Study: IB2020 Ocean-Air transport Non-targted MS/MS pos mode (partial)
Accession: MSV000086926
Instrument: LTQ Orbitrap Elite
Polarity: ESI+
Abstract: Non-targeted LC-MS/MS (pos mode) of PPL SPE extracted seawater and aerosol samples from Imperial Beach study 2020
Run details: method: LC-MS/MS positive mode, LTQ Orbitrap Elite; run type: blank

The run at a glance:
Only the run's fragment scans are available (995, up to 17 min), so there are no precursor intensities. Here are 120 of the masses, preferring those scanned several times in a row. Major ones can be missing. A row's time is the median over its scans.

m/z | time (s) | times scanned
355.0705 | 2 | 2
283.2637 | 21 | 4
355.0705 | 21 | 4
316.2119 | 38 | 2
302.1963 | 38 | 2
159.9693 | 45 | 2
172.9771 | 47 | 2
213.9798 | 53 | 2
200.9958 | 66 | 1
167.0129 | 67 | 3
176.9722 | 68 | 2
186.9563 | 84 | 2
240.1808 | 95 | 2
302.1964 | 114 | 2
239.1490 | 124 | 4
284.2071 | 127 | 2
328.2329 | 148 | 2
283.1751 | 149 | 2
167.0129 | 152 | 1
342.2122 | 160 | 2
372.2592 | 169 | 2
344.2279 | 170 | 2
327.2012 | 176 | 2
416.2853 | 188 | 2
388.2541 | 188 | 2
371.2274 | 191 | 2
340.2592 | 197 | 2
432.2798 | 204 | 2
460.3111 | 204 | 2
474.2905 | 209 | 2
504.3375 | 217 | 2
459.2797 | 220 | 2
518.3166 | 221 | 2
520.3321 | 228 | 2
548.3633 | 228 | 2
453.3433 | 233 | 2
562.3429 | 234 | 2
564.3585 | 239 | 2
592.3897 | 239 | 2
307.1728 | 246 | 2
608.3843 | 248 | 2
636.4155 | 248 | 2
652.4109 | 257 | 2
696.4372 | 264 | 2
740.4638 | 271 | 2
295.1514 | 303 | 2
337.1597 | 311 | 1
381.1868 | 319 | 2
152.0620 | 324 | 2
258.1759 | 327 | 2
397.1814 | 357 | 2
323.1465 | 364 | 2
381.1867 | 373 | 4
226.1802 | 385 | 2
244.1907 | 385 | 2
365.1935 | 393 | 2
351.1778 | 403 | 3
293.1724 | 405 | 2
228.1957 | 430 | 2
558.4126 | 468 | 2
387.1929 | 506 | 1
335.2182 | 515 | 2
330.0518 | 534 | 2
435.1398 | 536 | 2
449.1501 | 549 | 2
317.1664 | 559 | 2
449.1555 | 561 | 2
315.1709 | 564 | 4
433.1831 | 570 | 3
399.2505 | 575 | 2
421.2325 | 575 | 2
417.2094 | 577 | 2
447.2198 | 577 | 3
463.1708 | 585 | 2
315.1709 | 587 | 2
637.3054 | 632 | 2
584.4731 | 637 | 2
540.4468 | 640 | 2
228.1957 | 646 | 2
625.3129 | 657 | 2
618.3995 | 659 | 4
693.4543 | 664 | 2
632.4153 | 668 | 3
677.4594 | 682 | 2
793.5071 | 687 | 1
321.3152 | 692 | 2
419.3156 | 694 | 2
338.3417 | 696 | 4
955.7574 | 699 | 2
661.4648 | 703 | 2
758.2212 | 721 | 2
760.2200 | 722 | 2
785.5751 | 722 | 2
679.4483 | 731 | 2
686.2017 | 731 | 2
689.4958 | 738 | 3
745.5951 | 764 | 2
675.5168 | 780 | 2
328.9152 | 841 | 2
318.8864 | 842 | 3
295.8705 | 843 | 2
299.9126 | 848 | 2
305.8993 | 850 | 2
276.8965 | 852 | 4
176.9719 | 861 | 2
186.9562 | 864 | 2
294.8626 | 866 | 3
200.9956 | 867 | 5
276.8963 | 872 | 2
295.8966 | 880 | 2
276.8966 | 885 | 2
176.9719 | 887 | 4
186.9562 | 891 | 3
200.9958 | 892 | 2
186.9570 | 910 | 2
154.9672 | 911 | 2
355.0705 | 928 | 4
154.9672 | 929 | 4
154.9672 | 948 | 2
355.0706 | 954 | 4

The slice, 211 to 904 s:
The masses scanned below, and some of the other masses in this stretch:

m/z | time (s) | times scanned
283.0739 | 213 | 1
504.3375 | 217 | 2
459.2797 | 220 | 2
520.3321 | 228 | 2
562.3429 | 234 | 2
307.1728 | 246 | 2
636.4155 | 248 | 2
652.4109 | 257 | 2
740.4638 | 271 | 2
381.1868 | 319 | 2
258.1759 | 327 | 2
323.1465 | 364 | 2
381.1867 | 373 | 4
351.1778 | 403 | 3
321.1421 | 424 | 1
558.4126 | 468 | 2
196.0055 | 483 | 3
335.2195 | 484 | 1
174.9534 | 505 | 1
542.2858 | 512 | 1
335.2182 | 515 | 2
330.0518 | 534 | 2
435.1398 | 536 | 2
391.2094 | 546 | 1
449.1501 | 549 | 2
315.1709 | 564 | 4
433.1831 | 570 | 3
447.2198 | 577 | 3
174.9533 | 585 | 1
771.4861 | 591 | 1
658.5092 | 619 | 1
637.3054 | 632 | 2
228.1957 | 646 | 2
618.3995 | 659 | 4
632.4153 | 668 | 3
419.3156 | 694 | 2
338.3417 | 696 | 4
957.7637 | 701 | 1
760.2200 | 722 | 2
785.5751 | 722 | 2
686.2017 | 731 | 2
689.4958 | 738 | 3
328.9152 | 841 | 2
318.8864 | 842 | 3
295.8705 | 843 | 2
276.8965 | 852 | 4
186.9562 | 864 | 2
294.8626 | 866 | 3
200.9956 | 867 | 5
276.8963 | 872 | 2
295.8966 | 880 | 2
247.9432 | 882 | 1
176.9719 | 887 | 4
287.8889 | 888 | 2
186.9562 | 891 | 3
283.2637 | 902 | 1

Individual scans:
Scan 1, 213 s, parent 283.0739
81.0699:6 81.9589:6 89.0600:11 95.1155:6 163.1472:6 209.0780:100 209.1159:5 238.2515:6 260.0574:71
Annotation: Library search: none. No confident formula.

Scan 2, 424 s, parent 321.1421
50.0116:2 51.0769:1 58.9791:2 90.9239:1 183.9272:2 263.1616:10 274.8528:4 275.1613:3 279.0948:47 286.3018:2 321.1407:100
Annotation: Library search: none. Candidate ion formulas, none certain: C20H21N2S+, score 0.12. Precursor loses C3H6 to 279.0948.

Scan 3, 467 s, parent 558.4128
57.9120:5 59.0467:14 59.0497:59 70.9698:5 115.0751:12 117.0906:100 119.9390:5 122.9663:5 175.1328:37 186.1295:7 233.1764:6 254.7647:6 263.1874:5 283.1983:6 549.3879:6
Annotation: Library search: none. No confident formula.

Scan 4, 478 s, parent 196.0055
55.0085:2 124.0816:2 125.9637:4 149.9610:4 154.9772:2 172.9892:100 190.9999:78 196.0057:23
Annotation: Likely iron adduct ion: FeC7H10NO2+.

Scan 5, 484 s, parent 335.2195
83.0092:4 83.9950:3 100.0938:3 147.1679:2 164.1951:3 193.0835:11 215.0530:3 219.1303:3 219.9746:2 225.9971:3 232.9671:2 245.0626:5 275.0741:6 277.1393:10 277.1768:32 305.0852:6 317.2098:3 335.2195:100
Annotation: Ion formula probably C18H32NaO4+. This ion alone may not settle the call.
Peaks: 83.0092 C2H4NaO2+; 193.0835 C9H14NaO3+; 277.1768 C15H26NaO3+ loss of C3H6O; 335.2195 C18H32NaO4+ (precursor)

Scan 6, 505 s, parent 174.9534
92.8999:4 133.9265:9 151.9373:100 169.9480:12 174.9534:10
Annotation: Likely inorganic or metal-containing ion.

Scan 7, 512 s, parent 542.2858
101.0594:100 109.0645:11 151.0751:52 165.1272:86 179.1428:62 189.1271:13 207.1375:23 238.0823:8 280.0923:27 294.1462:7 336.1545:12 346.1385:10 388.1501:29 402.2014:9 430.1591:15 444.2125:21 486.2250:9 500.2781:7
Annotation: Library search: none. Candidate ion formulas, none certain: C29H40N3O7+, score 0.49.

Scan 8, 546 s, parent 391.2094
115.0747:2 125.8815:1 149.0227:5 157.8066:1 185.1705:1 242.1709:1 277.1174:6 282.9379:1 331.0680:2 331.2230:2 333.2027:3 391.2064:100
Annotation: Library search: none. No confident formula.

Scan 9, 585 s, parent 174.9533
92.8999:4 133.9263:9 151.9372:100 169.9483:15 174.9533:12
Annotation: Likely inorganic or metal-containing ion.

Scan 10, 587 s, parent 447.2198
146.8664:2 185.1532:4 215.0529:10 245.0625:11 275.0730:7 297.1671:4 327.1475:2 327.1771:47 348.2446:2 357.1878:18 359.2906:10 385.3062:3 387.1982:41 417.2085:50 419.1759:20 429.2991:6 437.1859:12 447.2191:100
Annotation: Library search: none. Candidate ion formulas, none certain: C25H35O5S+, score 0.24; C19H36NaO10+, score 0.21. Precursor loses CH2O to 417.2085, C2H4O2 to 387.1982.

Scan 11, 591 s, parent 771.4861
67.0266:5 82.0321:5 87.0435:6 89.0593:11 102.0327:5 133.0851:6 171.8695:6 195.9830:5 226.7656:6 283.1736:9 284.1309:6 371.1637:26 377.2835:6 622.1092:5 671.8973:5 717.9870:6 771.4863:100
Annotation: Tentatively CCCCCCCCCc1ccc(OCCOCCOCCOCCOCCOCCOCCOCCOCCOCCOCCOCCO)cc1 or a related isomer (C39H72O13, [M+Na]+). This ion alone may not settle the call.
Peaks: 87.0435 C4H7O2+; 89.0593 C4H9O2+; 133.0851 C6H13O3+; 283.1736 C12H27O7+; 371.1637 C25H23O3+; 377.2835 C27H37O+; 771.4863 C39H72NaO13+ (precursor)

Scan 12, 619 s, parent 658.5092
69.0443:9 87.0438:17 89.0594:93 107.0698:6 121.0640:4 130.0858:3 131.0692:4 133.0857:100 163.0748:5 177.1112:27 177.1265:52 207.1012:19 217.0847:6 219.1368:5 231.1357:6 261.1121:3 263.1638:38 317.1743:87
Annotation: Ion formula probably C33H72NO11+. Class: Organooxygen compounds.
Possible structures for C33H68O11 [M+NH4]+ (probability): C13-Alcohol-10-ethoxylate, CCCCCCCCCCCCCOCCOCCOCCOCCOCCOCCOCCOCCOCCOCCO 0.44; other 0.56
Peaks: 87.0438 C4H7O2+; 89.0594 C4H9O2+; 107.0698 C4H11O3+; 121.0640 C8H9O+; 131.0692 C6H11O3+; 133.0857 C6H13O3+; 163.0748 C10H11O2+; 177.1112 C8H17O4+; 177.1265 C12H17O+; 207.1012 C12H15O3+; 217.0847 C13H13O3+; 219.1368 C14H19O2+; 263.1638 C16H23O3+; 317.1743 C19H25O4+

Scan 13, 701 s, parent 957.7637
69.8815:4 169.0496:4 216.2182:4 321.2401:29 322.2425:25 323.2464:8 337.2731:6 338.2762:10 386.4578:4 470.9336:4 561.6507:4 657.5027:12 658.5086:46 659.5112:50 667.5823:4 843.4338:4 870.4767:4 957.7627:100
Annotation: Ion formula probably C57H104NaO9+. What was isolated is the M+2 isotope of that ion.

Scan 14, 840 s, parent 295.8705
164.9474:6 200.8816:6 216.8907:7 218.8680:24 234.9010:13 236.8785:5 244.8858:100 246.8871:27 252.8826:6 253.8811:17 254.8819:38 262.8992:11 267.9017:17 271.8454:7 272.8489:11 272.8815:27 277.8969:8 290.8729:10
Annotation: Likely inorganic or metal-containing ion.

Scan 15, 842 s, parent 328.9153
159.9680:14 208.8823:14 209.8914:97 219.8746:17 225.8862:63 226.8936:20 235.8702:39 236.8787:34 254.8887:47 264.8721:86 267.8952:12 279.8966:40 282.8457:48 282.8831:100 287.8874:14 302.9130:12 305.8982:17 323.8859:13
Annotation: Likely inorganic or metal-containing ion.

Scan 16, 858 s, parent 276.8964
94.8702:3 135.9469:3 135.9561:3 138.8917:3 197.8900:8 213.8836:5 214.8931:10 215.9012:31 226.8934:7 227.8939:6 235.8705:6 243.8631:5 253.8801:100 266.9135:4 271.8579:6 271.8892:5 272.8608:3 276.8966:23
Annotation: Likely inorganic or metal-containing ion.

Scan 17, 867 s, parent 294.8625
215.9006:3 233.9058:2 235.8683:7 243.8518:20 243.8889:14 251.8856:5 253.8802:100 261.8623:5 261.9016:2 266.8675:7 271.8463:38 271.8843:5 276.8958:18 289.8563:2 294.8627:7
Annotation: Likely inorganic or metal-containing ion.

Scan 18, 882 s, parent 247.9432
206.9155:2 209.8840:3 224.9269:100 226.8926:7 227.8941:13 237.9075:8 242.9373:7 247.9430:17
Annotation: Likely inorganic or metal-containing ion.

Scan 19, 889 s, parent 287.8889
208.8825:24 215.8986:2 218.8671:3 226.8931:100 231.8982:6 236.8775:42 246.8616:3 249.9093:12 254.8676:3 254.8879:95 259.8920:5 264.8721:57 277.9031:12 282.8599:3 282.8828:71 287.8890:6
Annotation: Likely inorganic or metal-containing ion.

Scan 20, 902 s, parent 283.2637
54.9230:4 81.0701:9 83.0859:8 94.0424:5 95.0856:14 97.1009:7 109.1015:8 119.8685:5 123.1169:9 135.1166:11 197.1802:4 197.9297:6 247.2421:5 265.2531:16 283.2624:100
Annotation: Likely formula C18H34O2 ([M+H]+, ion C18H35O2+).
Peaks: 81.0701 C6H9+; 83.0859 C6H11+; 95.0856 C7H11+; 97.1009 C7H13+; 109.1015 C8H13+; 123.1169 C9H15+; 135.1166 C10H15+; 247.2421 C18H31+ loss of 2 H2O; 283.2624 C18H35O2+ (precursor)

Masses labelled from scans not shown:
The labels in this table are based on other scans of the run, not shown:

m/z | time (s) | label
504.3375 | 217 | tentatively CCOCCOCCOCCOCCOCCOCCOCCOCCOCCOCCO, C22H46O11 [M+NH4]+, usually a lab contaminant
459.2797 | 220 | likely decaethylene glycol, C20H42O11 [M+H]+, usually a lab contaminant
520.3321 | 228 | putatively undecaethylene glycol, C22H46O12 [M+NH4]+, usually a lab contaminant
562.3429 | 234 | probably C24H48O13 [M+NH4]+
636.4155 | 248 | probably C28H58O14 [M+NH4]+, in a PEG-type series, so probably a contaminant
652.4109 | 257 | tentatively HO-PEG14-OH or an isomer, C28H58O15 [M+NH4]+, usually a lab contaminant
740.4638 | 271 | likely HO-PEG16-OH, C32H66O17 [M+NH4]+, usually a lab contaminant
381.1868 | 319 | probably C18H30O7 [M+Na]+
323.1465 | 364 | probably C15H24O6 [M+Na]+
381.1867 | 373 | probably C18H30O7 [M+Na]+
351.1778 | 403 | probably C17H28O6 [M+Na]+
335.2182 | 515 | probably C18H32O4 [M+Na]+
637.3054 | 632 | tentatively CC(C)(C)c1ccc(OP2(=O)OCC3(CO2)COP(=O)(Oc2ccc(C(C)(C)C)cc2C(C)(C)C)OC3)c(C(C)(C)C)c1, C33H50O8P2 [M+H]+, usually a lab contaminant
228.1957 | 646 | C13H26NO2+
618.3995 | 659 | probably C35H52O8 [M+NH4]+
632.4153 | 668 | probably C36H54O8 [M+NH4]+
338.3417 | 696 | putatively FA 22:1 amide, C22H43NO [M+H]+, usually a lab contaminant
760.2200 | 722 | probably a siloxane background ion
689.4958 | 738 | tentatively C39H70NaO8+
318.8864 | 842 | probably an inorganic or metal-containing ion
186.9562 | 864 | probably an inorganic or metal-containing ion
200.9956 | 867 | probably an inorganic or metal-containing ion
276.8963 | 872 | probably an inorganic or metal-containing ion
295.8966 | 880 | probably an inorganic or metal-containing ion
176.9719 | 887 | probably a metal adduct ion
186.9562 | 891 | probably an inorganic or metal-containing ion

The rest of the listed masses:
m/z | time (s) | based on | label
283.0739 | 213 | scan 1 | not assigned
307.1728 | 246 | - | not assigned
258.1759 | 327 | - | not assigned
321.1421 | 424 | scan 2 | not assigned
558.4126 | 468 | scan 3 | not assigned
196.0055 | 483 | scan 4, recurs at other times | probably an iron adduct ion (perhaps background, or a peak's tail)
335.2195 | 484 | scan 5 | tentatively C18H32NaO4+
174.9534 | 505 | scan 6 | probably an inorganic or metal-containing ion
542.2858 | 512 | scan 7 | not assigned
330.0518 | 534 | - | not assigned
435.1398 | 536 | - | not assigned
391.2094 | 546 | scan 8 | not assigned
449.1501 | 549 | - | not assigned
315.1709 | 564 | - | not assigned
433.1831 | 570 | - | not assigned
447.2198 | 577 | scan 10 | not assigned
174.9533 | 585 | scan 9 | probably an inorganic or metal-containing ion
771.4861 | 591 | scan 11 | tentatively CCCCCCCCCc1ccc(OCCOCCOCCOCCOCCOCCOCCOCCOCCOCCOCCOCCO)cc1 or an isomer, C39H72O13 [M+Na]+, usually a lab contaminant
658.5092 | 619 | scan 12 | tentatively C33H72NO11+
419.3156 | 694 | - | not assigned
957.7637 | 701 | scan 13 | perhaps an isotope peak of C57H104NaO9+
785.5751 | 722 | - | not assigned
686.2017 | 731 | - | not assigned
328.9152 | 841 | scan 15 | probably an inorganic or metal-containing ion
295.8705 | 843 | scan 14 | probably an inorganic or metal-containing ion
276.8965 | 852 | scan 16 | probably an inorganic or metal-containing ion
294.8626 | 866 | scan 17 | probably an inorganic or metal-containing ion
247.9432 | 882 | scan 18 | probably an inorganic or metal-containing ion
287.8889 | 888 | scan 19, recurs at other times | probably an inorganic or metal-containing ion (perhaps background, or a peak's tail)
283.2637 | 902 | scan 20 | probably C18H34O2 [M+H]+